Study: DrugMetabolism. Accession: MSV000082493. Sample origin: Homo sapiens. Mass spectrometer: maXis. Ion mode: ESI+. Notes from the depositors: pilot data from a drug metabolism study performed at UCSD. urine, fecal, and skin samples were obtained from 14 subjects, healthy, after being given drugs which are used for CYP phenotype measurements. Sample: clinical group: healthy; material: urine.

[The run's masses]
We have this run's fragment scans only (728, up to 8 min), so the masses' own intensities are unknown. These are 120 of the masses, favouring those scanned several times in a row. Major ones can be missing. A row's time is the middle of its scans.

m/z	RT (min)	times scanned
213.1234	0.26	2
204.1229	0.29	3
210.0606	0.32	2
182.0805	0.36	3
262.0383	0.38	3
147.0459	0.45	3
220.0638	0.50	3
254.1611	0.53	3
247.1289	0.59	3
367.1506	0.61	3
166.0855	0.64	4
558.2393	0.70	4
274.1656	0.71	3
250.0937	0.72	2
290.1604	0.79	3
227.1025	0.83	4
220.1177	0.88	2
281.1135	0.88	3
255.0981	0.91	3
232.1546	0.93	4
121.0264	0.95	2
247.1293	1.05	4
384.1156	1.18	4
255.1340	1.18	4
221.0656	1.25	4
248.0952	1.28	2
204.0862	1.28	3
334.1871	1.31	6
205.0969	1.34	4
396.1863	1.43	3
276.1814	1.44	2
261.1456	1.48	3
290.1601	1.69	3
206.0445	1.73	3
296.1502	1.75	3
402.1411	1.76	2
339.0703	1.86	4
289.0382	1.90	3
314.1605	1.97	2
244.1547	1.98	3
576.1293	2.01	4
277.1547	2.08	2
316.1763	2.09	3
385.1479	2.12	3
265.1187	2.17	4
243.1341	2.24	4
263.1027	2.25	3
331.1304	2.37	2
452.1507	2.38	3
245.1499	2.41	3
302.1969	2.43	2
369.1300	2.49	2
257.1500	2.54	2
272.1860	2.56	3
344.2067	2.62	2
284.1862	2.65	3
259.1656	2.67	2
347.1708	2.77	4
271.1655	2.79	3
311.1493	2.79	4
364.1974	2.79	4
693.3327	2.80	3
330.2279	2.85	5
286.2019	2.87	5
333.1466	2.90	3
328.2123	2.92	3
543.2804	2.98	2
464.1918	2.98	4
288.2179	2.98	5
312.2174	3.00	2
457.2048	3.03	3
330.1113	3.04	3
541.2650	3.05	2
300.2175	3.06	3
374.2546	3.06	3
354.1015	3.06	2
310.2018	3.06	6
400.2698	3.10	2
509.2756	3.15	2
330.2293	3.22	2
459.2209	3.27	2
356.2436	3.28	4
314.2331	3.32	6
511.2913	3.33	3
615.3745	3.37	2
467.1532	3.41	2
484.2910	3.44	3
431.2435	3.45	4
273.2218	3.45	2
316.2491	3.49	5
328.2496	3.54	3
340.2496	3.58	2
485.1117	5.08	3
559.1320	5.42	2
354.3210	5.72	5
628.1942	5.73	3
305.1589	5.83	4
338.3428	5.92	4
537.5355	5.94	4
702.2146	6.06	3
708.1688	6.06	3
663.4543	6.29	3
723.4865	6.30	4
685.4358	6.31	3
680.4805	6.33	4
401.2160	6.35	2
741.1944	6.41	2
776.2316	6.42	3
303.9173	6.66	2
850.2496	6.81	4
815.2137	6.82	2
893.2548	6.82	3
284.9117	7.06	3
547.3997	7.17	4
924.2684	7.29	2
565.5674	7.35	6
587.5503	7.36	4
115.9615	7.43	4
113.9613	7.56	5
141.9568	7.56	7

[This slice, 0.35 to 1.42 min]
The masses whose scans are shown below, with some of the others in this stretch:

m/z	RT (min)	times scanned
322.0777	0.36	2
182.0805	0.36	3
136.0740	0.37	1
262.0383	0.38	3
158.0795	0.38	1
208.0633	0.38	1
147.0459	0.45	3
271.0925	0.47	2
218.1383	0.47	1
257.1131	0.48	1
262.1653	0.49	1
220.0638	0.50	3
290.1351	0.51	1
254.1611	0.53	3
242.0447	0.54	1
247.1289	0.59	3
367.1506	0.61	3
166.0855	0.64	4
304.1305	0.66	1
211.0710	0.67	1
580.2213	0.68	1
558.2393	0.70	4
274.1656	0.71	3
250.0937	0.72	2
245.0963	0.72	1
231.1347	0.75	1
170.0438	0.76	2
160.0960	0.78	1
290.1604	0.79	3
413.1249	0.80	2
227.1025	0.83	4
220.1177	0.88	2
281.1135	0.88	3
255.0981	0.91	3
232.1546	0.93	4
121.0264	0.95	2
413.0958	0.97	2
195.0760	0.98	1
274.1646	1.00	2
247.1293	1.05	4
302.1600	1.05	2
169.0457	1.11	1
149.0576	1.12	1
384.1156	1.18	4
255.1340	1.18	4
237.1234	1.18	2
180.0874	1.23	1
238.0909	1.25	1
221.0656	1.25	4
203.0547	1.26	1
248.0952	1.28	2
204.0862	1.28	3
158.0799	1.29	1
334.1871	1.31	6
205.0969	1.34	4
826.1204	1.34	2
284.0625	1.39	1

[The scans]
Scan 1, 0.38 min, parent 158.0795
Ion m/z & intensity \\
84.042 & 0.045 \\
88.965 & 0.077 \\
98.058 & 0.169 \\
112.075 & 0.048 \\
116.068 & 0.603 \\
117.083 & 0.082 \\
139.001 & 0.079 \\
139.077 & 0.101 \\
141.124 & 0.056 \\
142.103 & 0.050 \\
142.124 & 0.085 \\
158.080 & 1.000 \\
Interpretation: Best ion formula, uncertain: C7H12NO3+.
Candidates for C7H11NO3 [M+H]+, with the chance of each:
- 20% 1-acetylpyrrolidine-3-carboxylic acid, CC(=O)N1CCC(C(=O)O)C1
- 80% something else
Assigned peaks:
- 84.042 = C4H6NO+
- 98.058 = C5H8NO+
- 112.075 = C6H10NO+
- 116.068 = C5H10NO2+
- 158.080 = C7H12NO3+ precursor

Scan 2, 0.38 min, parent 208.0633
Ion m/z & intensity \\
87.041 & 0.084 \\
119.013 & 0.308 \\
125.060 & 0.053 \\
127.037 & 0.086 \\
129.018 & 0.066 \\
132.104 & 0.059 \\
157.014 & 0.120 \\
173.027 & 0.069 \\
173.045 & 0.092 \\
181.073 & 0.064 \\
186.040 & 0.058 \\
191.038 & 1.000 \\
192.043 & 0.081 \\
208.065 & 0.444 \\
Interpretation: Ion formula C7H14NO4S+; adduct and structure open. Likely class: Carboxylic acids and derivatives.
Assigned peaks:
- 125.060 = C7H9O2+
- 127.037 = C6H7O3+
- 129.018 = C5H5O4+
- 173.027 = C7H9O3S+
- 191.038 = C7H11O4S+
- 208.065 = C7H14NO4S+ precursor

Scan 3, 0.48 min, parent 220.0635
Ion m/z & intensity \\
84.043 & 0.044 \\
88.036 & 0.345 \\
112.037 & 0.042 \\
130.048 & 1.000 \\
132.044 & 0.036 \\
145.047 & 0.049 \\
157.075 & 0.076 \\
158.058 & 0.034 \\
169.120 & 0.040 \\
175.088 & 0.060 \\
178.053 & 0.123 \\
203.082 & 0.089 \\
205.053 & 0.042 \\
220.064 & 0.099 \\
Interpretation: Ion C8H14NO4S+, likely [M+H]+ of C8H13NO4S; structure open. Likely class: Carboxylic acids and derivatives.
Candidates for C8H13NO4S [M+H]+, with the chance of each:
- 19% N-acetyl-S-(1Z)-propenyl-cysteine-sulfoxide, CC=CS(=O)CC(NC(C)=O)C(=O)O
- 81% something else
Assigned peaks:
- 84.043 = C4H6NO+
- 130.048 = C5H8NO3+
- 145.047 = C6H9O4+
- 178.053 = C6H12NO3S+
- 220.064 = C8H14NO4S+ precursor

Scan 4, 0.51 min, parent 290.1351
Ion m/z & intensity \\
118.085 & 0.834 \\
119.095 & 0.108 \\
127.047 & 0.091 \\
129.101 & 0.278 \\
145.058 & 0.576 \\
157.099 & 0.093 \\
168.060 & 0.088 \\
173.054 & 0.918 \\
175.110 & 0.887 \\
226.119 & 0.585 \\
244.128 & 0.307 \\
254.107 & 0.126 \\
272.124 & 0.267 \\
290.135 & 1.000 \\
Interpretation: Ion C11H20N3O6+, likely [M+H]+ of C11H19N3O6; structure open.
Candidates for C11H19N3O6 [M+H]+, with the chance of each:
- 49% Asp-Gly-Val, CC(C)C(NC(=O)CNC(=O)C(N)CC(=O)O)C(=O)O
- 51% something else
Assigned peaks:
- 118.085 = C5H12NO2+
- 129.101 = C6H13N2O+
- 168.060 = C3H10N3O5+
- 173.054 = C6H9N2O4+
- 226.119 = C10H16N3O3+
- 244.128 = C10H18N3O4+
- 272.124 = C11H18N3O5+
- 290.135 = C11H20N3O6+ precursor

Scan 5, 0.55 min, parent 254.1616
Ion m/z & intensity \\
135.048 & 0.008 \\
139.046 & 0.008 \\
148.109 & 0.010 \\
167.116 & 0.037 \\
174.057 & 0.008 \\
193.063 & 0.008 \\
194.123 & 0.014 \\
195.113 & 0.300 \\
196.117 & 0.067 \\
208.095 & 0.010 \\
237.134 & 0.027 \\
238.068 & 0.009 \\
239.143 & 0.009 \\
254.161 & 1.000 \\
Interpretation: [M+H]+ of C11H19N5O2; a weak lead is Verpacamide A, NC(N)=NCCCC1NC(=O)C2CCCN2C1=O or something close to it. Likely class: Carboxylic acids and derivatives.
Assigned peaks:
- 167.116 = C9H15N2O+
- 195.113 = C10H15N2O2+
- 237.134 = C11H17N4O2+
- 254.161 = C11H20N5O2+ precursor

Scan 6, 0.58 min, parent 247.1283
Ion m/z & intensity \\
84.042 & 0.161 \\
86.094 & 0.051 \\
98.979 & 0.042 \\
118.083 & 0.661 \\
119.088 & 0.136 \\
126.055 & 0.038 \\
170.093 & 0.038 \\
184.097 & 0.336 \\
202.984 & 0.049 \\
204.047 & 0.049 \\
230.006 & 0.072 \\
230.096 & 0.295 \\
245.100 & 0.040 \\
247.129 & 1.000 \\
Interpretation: Best ion formula, uncertain: C10H19N2O5+. This scan alone may not settle the call.

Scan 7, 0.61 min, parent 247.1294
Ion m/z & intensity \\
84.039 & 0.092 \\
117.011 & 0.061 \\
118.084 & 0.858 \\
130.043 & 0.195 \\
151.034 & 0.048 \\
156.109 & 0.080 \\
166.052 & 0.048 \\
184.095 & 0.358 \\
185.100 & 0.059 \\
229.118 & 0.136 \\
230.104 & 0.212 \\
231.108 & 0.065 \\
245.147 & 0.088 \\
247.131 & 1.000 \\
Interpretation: Losses from the precursor: H2O to 229.118, C5H7NO3 to 118.084. Ranked ion formulas (unconfirmed): C10H19N2O5+ 0.84. If right, neutral C10H18N2O5, [M+H]+. If C10H19N2O5+: assigned ions: 229.118 C10H17N2O4+, 184.095 C9H14NO3+, 151.034 C3H7N2O5+, 118.084 C5H12NO2+.

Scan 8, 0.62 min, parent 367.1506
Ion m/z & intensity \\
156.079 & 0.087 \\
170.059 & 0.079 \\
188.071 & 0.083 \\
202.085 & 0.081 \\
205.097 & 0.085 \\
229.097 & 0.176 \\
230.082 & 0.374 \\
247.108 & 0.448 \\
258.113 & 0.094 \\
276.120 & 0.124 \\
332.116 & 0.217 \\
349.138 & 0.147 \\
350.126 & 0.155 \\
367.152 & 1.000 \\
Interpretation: Losses from the precursor: H2O to 349.138, C6H10O5 to 205.097. Ranked ion formulas (unconfirmed): C14H27N2O7S+ 0.35.

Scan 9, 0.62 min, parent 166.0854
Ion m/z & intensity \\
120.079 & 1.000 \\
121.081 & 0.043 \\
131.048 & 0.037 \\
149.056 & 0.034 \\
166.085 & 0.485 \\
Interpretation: Ion formula C9H12NO2+; adduct and structure open.
Assigned peaks:
- 120.079 = C8H10N+
- 166.085 = C9H12NO2+ precursor

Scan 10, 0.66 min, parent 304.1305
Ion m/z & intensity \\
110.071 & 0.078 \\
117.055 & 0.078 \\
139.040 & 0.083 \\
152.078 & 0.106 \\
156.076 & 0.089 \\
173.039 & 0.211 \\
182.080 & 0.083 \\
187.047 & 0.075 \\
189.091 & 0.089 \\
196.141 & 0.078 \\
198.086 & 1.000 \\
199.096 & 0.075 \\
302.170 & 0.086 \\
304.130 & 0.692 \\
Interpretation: Ranked ion formulas (unconfirmed): C15H18N3O4+ 0.17.

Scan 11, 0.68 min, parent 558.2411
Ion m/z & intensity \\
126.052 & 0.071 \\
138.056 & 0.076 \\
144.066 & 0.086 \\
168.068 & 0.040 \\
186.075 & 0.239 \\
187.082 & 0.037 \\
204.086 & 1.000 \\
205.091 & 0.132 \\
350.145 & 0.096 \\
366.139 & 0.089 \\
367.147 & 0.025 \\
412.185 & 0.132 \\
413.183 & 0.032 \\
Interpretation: Ion C22H40NO15+, likely [M+H]+ of C22H39NO15; structure open. This scan alone may not settle the call.
Candidates for C22H39NO15 [M+H]+, with the chance of each:
- 12% COC1C(CO)OC(OC2C(O)C(CO)OC(O)C2NC(C)=O)C(OC2OC(C)C(O)C(O)C2OC)C1O
- 3% COCC1OC(OC2C(NC(C)=O)C(O)OC(CO)C2OC2OC(C)C(O)C(O)C2O)C(O)C(O)C1OC
- 85% something else
Assigned peaks:
- 144.066 = C6H10NO3+
- 186.075 = C8H12NO4+
- 204.086 = C8H14NO5+
- 350.145 = C14H24NO9+
- 366.139 = C14H24NO10+

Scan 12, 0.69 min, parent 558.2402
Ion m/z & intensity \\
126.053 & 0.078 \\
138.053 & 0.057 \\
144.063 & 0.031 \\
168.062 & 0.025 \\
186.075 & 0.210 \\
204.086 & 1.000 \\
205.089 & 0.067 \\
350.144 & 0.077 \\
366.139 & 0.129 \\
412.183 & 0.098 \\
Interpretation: Ion C22H40NO15+, likely [M+H]+ of C22H39NO15; structure open. This scan alone may not settle the call.
Candidates for C22H39NO15 [M+H]+, with the chance of each:
- 13% COC1C(CO)OC(OC2C(O)C(CO)OC(O)C2NC(C)=O)C(OC2OC(C)C(O)C(O)C2OC)C1O
- 4% COCC1OC(OC2C(NC(C)=O)C(O)OC(CO)C2OC2OC(C)C(O)C(O)C2O)C(O)C(O)C1OC
- 83% something else
Assigned peaks:
- 126.053 = C6H8NO2+
- 138.053 = C7H8NO2+
- 186.075 = C8H12NO4+
- 204.086 = C8H14NO5+
- 350.144 = C14H24NO9+
- 366.139 = C14H24NO10+
- 412.183 = C16H30NO11+

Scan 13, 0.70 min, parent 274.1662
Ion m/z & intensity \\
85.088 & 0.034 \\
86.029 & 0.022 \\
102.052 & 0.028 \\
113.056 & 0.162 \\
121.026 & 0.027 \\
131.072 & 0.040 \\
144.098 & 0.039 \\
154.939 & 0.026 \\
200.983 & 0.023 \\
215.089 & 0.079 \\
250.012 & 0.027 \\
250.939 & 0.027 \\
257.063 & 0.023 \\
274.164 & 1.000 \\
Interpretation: Not annotated.

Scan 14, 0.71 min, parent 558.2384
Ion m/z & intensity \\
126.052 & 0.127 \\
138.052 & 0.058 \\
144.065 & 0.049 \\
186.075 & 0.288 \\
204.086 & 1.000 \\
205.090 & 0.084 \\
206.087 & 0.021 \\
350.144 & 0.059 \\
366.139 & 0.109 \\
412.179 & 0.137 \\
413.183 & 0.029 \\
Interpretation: Ion C22H40NO15+, likely [M+H]+ of C22H39NO15; structure open. Likely class: Organooxygen compounds.
Assigned peaks:
- 126.052 = C6H8NO2+
- 144.065 = C6H10NO3+
- 186.075 = C8H12NO4+
- 204.086 = C8H14NO5+
- 350.144 = C14H24NO9+
- 366.139 = C14H24NO10+
- 412.179 = C16H30NO11+

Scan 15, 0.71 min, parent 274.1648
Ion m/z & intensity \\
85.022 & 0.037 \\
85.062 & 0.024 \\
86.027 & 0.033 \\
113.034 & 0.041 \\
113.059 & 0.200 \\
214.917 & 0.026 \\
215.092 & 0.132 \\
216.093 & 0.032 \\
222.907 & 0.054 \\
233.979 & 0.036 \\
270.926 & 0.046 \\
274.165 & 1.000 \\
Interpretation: Losses from the precursor: C3H9N to 215.092. Ranked ion formulas (unconfirmed): C13H24NO5+ 0.19.

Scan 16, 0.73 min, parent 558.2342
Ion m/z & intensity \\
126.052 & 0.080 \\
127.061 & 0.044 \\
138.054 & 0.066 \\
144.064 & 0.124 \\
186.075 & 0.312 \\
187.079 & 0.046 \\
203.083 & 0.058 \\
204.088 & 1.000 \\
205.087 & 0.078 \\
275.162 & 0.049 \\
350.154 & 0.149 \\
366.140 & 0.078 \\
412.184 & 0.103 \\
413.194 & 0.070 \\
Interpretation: Ion C22H40NO15+, likely [M+H]+ of C22H39NO15; structure open.

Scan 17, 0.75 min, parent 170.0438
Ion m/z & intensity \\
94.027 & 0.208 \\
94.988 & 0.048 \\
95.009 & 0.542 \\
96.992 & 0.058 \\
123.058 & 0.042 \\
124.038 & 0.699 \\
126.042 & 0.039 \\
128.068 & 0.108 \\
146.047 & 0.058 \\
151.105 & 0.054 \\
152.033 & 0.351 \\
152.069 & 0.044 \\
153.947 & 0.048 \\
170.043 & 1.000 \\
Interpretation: N-(2-furoyl)glycine, O=C(O)CNC(=O)c1ccco1; C7H7NO4, [M+H]+. No standard was run.
Candidates for C7H7NO4 [M+H]+, with the chance of each:
- 95% N-(2-furoyl)glycine, O=C(O)CNC(=O)c1ccco1
- 5% something else
Assigned peaks:
- 94.027 = C5H4NO+
- 96.992 = C4HO3+
- 124.038 = C6H6NO2+
- 152.033 = C7H6NO3+
- 170.043 = C7H8NO4+ precursor

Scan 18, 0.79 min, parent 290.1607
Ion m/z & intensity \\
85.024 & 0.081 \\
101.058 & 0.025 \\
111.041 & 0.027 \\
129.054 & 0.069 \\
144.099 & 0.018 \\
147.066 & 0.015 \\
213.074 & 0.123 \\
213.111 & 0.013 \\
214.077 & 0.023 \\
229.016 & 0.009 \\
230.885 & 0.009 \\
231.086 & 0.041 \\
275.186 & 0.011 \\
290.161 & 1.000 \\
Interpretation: Tentatively the lipid CAR 6:1;O2 (C13H23NO6, [M+H]+).
Assigned peaks:
- 101.058 = C5H9O2+
- 129.054 = C6H9O3+
- 213.074 = C10H13O5+
- 213.111 = C11H17O4+
- 231.086 = C10H15O6+
- 290.161 = C13H24NO6+ precursor

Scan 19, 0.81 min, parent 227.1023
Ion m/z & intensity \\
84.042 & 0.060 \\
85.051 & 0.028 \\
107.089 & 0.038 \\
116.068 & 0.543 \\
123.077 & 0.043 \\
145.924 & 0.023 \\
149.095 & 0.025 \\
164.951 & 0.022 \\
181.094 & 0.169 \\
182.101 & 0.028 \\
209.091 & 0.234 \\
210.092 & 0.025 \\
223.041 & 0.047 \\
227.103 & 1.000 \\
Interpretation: Ion formula C10H15N2O4+; adduct and structure open. This scan alone may not settle the call.

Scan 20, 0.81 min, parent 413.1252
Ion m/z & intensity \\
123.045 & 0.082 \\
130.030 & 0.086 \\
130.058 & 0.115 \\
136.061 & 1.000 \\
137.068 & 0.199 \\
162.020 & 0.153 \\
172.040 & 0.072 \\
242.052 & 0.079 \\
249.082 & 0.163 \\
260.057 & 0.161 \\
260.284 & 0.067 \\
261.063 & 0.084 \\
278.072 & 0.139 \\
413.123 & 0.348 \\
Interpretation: Ion C15H21N6O6S+, likely [M+H]+ of C15H20N6O6S; structure open. Likely class: 5'-deoxyribonucleosides. This scan alone may not settle the call.
Candidates for C15H20N6O6S [M+H]+, with the chance of each:
- 19% CC(=O)NC(CSCC1OC(n2cnc3c(N)ncnc32)C(O)C1O)C(=O)O (in silico)
- 81% something else
Assigned peaks:
- 130.030 = C5H8NOS+
- 162.020 = C5H8NO3S+
- 249.082 = C7H13N4O6+
- 261.063 = C8H13N4O4S+
- 278.072 = C12H12N3O5+
- 413.123 = C15H21N6O6S+ precursor

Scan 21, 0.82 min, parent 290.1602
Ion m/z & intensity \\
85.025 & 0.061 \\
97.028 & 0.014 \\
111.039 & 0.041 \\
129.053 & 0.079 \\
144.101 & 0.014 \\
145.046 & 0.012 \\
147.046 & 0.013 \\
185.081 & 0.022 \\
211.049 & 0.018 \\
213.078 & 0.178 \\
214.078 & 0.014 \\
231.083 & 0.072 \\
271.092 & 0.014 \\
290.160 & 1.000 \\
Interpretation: Ion formula C13H24NO6+; adduct and structure open. This scan alone may not settle the call.

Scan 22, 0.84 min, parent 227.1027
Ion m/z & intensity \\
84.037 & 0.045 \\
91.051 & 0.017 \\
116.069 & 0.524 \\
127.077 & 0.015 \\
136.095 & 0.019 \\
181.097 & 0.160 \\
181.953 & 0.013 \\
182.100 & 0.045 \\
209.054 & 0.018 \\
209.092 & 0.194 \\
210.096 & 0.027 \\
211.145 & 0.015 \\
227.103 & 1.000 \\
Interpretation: [M+H]+ of C10H14N2O4; a weak lead is PyroGlu-Pro, O=C1CCC(C(=O)N2CCCC2C(=O)O)N1 or something close to it. Likely class: Carboxylic acids and derivatives.
Assigned peaks:
- 116.069 = C5H10NO2+
- 181.097 = C9H13N2O2+
- 209.092 = C10H13N2O3+
- 227.103 = C10H15N2O4+ precursor

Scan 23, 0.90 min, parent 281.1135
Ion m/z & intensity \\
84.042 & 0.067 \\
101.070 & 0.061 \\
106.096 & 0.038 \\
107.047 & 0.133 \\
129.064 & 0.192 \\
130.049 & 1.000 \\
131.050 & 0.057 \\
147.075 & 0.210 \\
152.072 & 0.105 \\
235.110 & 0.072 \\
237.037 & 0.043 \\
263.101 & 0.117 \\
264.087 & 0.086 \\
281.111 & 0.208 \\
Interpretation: Ion C13H17N2O5+, likely [M+H]+ of C13H16N2O5; structure open. Likely class: Carboxylic acids and derivatives.
Candidates for C13H16N2O5 [M+H]+, with the chance of each:
- 21% NC(=O)CCC(NC(=O)Cc1ccc(O)cc1)C(=O)O (in silico)
- 8% 3-hydroxyphenylacetoylglutamine, NC(=O)CCC(NC(=O)Cc1cccc(O)c1)C(=O)O
- 71% something else
Assigned peaks:
- 84.042 = C4H6NO+
- 101.070 = C4H9N2O+
- 129.064 = C5H9N2O2+
- 130.049 = C5H8NO3+
- 147.075 = C5H11N2O3+
- 263.101 = C13H15N2O4+
- 264.087 = C13H14NO5+
- 281.111 = C13H17N2O5+ precursor

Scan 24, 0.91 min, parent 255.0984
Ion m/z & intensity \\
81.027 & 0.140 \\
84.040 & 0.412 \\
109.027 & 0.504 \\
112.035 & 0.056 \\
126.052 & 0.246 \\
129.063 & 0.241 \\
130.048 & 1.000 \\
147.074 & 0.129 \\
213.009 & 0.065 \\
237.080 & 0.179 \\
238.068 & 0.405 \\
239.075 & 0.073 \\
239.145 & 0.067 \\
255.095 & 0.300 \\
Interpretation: Ion formula C11H15N2O5+; adduct and structure open. Likely class: Carboxylic acids and derivatives.
Assigned peaks:
- 109.027 = C6H5O2+
- 130.048 = C5H8NO3+
- 147.074 = C5H11N2O3+
- 238.068 = C11H12NO5+
- 255.095 = C11H15N2O5+ precursor

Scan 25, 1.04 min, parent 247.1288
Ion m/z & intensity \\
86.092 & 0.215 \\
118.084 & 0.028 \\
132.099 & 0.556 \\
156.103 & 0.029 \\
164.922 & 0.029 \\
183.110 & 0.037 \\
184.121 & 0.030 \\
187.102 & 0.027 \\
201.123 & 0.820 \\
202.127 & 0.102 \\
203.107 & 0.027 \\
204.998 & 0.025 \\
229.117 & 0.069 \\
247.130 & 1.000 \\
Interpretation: Ion C10H19N2O5+, likely [M+H]+ of C10H18N2O5; structure open.
Candidates for C10H18N2O5 [M+H]+, with the chance of each:
- 17% beta-Aspartylleucine, CC(C)CC(NC(=O)CC(N)C(=O)O)C(=O)O
- 11% beta-Asp-Ile, CCC(C)C(NC(=O)CC(N)C(=O)O)C(=O)O
- 6% Asp-Ile, CCC(C)C(NC(=O)C(N)CC(=O)O)C(=O)O
- 4% aspartylleucine, CC(C)CC(NC(=O)C(N)CC(=O)O)C(=O)O
- 62% something else
Assigned peaks:
- 132.099 = C6H14NO2+
- 183.110 = C9H15N2O2+
- 201.123 = C9H17N2O3+
- 229.117 = C10H17N2O4+
- 247.130 = C10H19N2O5+ precursor

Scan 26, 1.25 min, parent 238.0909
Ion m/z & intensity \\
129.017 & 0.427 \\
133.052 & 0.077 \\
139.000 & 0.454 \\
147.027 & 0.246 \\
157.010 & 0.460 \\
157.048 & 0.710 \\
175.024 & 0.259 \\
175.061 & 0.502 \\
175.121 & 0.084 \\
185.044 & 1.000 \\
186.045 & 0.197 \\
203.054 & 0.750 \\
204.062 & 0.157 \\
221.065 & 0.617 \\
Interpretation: Ion C8H16NO7+, likely [M+NH4]+ of C8H12O7; structure open.
Assigned peaks:
- 129.017 = C5H5O4+
- 147.027 = C5H7O5+
- 157.010 = C6H5O5+
- 157.048 = C7H9O4+
- 175.024 = C6H7O6+
- 175.061 = C7H11O5+
- 185.044 = C8H9O5+
- 203.054 = C8H11O6+
- 221.065 = C8H13O7+

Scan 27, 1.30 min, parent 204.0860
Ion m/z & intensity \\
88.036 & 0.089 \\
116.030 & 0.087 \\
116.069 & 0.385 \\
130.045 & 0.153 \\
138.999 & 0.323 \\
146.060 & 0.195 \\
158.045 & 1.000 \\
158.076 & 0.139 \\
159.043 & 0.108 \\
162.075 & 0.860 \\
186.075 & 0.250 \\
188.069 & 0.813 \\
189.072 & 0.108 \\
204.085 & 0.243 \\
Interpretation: Ion C8H14NO5+, likely [M+H]+ of C8H13NO5; structure open. Likely class: Carboxylic acids and derivatives.
Candidates for C8H13NO5 [M+H]+, with the chance of each:
- 12% 2-acetamido-4-ethoxy-4-oxobutanoic acid, CCOC(=O)CC(NC(C)=O)C(=O)O (in silico)
- 88% something else
Assigned peaks:
- 116.069 = C5H10NO2+
- 158.045 = C6H8NO4+
- 162.075 = C6H12NO4+
- 186.075 = C8H12NO4+
- 204.085 = C8H14NO5+ precursor

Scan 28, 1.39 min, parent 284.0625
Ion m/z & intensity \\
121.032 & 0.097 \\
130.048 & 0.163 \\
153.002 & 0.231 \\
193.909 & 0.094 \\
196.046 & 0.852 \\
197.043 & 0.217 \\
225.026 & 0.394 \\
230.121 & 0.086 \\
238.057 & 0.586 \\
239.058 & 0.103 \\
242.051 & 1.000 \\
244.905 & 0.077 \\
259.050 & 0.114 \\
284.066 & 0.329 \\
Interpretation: Ion C9H18NO5S2+, likely [M+H]+ of C9H17NO5S2; structure open. Likely class: Carboxylic acids and derivatives.
Candidates for C9H17NO5S2 [M+H]+, with the chance of each:
- 51% 2-acetamido-3-(2-ethylsulfonylethylsulfanyl)propanoic acid, CCS(=O)(=O)CCSCC(NC(C)=O)C(=O)O
- 3% CC(=O)NC(CSCCCS(C)(=O)=O)C(=O)O (in silico)
- 46% something else
Assigned peaks:
- 121.032 = C4H9O2S+
- 130.048 = C5H8NO3+
- 153.002 = C4H9O2S2+
- 196.046 = C6H14NO2S2+
- 238.057 = C8H16NO3S2+
- 242.051 = C7H16NO4S2+

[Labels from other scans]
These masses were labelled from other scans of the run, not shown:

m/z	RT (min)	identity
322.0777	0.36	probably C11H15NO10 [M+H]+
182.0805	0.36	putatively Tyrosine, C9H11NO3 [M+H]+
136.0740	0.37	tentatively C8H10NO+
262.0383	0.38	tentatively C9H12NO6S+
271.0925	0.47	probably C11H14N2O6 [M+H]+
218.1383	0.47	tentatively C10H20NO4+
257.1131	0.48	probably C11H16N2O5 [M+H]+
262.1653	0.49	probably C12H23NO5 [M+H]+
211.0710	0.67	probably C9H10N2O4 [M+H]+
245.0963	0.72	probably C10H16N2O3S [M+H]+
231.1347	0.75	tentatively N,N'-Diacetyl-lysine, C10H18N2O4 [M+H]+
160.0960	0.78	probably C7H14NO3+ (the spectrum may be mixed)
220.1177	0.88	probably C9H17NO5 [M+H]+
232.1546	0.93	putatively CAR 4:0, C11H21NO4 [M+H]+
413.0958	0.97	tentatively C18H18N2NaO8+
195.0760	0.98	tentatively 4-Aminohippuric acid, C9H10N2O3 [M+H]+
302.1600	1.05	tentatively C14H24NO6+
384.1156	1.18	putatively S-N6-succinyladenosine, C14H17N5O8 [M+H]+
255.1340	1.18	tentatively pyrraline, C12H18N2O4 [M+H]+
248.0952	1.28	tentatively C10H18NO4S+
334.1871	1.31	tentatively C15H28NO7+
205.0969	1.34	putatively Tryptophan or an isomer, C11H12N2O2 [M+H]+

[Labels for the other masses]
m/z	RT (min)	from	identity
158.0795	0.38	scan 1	tentatively C7H12NO3+
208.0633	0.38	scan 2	C7H14NO4S+
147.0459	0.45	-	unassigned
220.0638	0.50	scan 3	probably C8H13NO4S [M+H]+
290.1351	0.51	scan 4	probably C11H19N3O6 [M+H]+
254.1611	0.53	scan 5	tentatively Verpacamide A or an isomer, C11H19N5O2 [M+H]+
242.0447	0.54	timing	probably [M+Na]+ of the molecule that gives 220.0638 (C8H13NO4S)
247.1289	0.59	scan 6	tentatively C10H19N2O5+
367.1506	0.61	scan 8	unassigned
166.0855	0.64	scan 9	C9H12NO2+
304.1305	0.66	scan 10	unassigned
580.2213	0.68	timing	probably [M+Na]+ of the molecule that gives 558.2393 (C22H39NO15)
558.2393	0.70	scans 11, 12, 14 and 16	probably C22H39NO15 [M+H]+
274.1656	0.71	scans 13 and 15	unassigned
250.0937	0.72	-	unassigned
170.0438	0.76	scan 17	N-(2-furoyl)glycine, C7H7NO4 [M+H]+
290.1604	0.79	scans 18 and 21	tentatively CAR 6:1;O2, C13H23NO6 [M+H]+
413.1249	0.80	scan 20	probably C15H20N6O6S [M+H]+
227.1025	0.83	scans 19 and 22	tentatively PyroGlu-Pro or an isomer, C10H14N2O4 [M+H]+
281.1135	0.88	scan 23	probably C13H16N2O5 [M+H]+
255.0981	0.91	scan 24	C11H15N2O5+
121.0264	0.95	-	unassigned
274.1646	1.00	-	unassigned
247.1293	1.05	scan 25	probably C10H18N2O5 [M+H]+
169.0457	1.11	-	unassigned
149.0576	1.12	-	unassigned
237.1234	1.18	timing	probably [M+H-H2O]+ of the molecule that gives 255.1340 (tentatively pyrraline)
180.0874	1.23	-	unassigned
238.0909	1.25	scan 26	probably C8H12O7 [M+NH4]+
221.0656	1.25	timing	probably [M+H]+ of the molecule that gives 238.0909 (C8H12O7)
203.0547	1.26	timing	probably [M+H-H2O]+ of the molecule that gives 238.0909 (C8H12O7)
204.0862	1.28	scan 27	probably C8H13NO5 [M+H]+
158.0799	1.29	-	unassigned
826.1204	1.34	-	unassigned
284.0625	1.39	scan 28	probably C9H17NO5S2 [M+H]+

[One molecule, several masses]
- At 0.50 min, 2 masses probably come from one molecule, C8H13NO4S: 220.0638 [M+H]+ and 242.0447 [M+Na]+.
- At 0.70 min, 2 masses probably come from one molecule, C22H39NO15: 558.2393 [M+H]+ and 580.2213 [M+Na]+.
- At 1.18 min, 2 masses probably come from one molecule, tentatively pyrraline (C12H18N2O4): 255.1340 [M+H]+ and 237.1234 [M+H-H2O]+.
- At 1.25 min, 3 masses probably come from one molecule, C8H12O7: 238.0909 [M+NH4]+, 221.0656 [M+H]+ and 203.0547 [M+H-H2O]+.